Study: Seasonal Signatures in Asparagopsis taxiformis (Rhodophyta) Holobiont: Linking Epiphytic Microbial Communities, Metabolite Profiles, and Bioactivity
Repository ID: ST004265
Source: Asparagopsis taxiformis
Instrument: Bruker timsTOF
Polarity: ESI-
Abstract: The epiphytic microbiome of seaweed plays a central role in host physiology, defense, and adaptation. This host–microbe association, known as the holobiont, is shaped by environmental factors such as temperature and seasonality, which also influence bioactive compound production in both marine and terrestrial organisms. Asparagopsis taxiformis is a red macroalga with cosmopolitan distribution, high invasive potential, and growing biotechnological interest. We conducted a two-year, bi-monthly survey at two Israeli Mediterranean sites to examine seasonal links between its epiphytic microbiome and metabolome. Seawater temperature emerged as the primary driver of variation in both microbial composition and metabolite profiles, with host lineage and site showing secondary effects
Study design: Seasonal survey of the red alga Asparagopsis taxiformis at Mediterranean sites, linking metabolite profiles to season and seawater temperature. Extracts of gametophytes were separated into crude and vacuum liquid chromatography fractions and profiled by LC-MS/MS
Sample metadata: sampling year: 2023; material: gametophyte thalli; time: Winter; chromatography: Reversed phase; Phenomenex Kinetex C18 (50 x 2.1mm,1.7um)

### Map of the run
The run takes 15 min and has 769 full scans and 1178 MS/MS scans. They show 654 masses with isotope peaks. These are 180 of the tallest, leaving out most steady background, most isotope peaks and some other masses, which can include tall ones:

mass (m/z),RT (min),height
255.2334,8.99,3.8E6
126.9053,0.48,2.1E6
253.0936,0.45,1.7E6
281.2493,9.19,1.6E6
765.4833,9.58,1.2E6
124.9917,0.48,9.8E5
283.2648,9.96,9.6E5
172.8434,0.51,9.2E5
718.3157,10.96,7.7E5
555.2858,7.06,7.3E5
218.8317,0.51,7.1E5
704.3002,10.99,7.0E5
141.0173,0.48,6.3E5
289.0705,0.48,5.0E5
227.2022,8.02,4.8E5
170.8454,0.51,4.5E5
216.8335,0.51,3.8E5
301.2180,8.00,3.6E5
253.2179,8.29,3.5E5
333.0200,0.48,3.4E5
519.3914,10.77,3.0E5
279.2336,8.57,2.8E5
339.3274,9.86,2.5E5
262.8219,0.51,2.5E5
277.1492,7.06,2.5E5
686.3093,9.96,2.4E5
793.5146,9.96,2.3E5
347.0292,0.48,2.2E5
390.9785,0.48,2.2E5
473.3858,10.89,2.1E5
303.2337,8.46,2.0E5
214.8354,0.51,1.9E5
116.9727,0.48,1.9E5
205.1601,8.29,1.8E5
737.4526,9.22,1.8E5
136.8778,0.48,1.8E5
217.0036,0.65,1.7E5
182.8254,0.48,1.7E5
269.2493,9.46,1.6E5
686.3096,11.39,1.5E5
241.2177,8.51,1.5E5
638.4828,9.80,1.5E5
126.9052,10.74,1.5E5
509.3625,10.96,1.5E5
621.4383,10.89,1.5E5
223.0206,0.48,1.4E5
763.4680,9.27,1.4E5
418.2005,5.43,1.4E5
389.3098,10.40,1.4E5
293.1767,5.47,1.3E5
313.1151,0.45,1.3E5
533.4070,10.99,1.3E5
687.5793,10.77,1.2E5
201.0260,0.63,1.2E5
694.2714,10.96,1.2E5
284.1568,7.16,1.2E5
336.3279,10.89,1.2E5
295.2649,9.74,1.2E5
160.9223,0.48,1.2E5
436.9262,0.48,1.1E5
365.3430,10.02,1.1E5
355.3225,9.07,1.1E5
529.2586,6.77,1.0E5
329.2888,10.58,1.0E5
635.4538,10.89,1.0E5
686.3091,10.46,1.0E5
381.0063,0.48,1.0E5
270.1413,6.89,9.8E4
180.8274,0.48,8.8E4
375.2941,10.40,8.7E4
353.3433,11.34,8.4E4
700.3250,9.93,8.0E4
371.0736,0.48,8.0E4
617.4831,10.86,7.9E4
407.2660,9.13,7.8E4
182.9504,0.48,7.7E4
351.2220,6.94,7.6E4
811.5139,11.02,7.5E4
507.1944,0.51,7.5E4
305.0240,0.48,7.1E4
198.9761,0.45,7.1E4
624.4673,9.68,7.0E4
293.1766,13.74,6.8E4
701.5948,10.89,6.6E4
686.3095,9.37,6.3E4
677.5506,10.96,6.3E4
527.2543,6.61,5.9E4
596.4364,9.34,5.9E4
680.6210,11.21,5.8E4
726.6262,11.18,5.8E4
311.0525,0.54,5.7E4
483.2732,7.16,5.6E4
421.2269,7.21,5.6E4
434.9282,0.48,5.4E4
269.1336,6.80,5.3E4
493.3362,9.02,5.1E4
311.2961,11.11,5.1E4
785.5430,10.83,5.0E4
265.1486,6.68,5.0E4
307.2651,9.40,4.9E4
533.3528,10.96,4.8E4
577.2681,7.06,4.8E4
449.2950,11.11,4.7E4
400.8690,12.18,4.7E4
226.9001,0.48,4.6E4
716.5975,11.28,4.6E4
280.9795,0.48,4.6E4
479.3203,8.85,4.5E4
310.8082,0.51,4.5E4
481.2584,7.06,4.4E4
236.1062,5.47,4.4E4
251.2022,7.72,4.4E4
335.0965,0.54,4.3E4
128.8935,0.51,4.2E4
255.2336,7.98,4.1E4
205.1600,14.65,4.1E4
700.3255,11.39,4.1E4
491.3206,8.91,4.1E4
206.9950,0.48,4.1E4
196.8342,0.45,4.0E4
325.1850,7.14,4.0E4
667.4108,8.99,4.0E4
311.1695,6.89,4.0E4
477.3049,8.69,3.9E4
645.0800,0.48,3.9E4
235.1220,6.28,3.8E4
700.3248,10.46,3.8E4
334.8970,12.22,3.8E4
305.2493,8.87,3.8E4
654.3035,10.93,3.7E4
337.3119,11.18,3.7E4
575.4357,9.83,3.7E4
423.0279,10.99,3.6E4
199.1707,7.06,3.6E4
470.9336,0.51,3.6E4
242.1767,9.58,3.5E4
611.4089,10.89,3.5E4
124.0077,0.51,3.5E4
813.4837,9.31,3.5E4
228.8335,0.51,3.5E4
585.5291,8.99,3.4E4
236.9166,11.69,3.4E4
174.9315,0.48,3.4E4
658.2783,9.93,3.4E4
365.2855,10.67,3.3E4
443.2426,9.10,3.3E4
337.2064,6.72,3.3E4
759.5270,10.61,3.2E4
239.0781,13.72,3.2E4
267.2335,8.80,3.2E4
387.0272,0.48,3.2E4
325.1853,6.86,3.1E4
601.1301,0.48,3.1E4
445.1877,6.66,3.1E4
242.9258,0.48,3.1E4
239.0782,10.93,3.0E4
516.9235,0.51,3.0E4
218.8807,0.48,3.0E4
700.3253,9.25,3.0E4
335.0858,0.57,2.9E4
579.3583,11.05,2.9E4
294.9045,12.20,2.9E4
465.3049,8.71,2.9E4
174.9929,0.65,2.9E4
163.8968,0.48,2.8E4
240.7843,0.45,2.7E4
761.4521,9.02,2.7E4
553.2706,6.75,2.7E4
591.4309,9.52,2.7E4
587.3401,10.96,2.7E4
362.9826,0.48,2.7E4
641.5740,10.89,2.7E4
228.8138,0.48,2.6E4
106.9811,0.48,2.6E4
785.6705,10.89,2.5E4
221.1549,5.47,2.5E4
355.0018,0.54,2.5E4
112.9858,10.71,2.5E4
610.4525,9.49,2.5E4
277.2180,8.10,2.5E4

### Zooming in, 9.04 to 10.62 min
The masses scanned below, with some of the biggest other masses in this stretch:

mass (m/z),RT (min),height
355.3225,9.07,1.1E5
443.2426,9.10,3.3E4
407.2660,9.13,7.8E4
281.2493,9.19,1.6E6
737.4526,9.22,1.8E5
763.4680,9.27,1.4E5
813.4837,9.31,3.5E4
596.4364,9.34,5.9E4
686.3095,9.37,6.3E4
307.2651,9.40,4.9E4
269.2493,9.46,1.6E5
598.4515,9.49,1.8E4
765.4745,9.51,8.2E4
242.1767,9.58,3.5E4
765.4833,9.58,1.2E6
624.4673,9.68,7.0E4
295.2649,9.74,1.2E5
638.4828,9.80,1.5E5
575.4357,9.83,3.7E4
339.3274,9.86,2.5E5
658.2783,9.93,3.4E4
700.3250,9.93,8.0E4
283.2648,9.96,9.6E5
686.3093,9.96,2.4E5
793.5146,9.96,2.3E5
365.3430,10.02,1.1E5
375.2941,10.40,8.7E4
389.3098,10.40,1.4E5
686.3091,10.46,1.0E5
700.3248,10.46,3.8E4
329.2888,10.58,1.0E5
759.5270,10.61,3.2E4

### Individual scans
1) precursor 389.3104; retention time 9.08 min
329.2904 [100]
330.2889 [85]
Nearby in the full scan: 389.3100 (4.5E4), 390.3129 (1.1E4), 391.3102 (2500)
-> Best ion formula, uncertain: C22H45O3S-. This ion alone may not settle the call.

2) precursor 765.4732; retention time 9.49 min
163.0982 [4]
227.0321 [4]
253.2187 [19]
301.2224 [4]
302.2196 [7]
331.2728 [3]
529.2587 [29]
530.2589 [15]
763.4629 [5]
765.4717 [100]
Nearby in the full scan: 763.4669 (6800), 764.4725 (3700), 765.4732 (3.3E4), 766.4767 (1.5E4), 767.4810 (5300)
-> Best ion formula, uncertain: C42H70O10P-.

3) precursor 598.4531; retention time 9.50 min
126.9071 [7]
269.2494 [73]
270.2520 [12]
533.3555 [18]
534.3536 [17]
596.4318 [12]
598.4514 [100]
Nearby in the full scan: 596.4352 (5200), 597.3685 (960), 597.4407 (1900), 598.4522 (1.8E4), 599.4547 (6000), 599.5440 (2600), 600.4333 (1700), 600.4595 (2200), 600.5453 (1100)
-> Tentative formulas, best first: C30H64NO10- 0.09. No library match.

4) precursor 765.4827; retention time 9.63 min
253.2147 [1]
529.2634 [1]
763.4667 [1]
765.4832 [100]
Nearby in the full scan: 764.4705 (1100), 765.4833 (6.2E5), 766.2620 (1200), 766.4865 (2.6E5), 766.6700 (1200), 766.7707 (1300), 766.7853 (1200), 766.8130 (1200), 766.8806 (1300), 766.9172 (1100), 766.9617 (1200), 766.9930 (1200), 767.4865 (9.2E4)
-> Ion formula C39H73O12S-; adduct and structure open. A better scan would help confirm this.

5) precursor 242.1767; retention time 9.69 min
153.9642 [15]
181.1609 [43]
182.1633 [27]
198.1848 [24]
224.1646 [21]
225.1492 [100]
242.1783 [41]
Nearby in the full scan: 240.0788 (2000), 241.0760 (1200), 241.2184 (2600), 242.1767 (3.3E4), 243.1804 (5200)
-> Ion formula C13H24NO3-; adduct and structure open. A better scan would help confirm this.

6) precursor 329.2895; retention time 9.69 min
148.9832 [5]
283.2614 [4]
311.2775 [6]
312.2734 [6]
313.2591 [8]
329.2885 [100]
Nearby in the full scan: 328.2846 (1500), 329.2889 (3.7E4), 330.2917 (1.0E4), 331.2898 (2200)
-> Best ion formula, uncertain: C20H41OS-. A better scan would help confirm this.

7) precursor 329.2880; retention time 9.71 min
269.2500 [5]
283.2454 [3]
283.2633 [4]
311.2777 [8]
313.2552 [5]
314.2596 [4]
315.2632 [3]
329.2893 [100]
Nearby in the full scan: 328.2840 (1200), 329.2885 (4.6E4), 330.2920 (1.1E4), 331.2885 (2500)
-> Best ion formula, uncertain: C20H41OS-. A better scan would help confirm this.

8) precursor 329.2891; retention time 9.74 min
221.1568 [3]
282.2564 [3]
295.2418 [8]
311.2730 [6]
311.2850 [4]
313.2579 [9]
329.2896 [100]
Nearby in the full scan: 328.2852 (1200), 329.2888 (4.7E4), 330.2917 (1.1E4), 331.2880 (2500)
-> Best ion formula, uncertain: C20H41OS-. A better scan would help confirm this.

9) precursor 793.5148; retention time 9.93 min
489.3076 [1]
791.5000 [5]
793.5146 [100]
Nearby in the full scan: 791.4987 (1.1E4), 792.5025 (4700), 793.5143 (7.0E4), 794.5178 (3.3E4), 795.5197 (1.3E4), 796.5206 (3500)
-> Ion formula C41H77O12S-; adduct and structure open. A better scan would help confirm this.

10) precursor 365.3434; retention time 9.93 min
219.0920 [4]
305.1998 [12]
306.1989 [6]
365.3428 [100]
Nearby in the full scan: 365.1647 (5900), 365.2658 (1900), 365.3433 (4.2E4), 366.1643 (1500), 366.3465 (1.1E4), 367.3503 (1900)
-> Best ion formula, uncertain: C24H45O2-.

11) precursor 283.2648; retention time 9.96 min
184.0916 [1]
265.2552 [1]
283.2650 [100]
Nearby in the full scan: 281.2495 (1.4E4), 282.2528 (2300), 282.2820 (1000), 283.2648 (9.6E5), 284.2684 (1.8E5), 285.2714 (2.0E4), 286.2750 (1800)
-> Ion formula C18H35O2-; adduct and structure open. A better scan would help confirm this.

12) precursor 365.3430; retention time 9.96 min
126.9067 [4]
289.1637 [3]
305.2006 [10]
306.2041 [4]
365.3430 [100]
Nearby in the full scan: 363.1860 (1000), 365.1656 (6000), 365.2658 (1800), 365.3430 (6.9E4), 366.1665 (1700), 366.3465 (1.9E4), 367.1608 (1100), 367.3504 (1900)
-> Ion formula C24H45O2-; adduct and structure open. A better scan would help confirm this.

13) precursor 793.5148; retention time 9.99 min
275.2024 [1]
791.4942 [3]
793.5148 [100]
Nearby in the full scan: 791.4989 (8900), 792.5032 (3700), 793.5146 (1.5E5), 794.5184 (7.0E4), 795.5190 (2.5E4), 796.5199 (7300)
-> Ion formula C41H77O12S-; adduct and structure open. A better scan would help confirm this.

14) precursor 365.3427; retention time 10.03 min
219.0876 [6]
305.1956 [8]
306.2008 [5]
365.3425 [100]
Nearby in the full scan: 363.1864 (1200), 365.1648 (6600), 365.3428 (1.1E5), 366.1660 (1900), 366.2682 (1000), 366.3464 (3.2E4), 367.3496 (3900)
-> Best ion formula, uncertain: C24H45O2-.

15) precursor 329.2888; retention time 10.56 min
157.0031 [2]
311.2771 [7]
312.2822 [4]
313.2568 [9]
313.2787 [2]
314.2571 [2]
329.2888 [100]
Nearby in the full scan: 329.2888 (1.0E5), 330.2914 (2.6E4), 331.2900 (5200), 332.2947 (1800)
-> Best ion formula, uncertain: C19H38NO3-. The selected precursor is its M+1 isotope peak.

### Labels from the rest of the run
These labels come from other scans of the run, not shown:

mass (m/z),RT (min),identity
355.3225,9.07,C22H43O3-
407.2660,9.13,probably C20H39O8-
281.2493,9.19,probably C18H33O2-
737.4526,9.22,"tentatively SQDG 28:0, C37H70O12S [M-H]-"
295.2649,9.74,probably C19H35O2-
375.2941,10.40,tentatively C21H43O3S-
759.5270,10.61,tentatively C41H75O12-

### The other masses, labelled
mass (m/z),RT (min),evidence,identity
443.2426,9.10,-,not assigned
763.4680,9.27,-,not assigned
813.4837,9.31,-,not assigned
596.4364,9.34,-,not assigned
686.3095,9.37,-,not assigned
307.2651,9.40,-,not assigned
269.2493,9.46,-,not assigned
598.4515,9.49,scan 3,not assigned
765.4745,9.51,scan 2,tentatively C42H70O10P-
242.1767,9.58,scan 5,probably C13H24NO3-
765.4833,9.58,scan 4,probably C39H73O12S-
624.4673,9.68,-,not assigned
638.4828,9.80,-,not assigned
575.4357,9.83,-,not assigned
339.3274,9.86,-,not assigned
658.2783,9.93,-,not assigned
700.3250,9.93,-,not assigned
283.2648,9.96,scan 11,probably C18H35O2-
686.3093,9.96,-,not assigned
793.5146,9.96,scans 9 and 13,probably C41H77O12S-
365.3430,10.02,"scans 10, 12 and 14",tentatively C24H45O2-
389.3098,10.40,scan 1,tentatively C22H45O3S-
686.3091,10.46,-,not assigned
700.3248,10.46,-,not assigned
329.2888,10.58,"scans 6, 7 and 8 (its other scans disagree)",tentatively C20H41OS-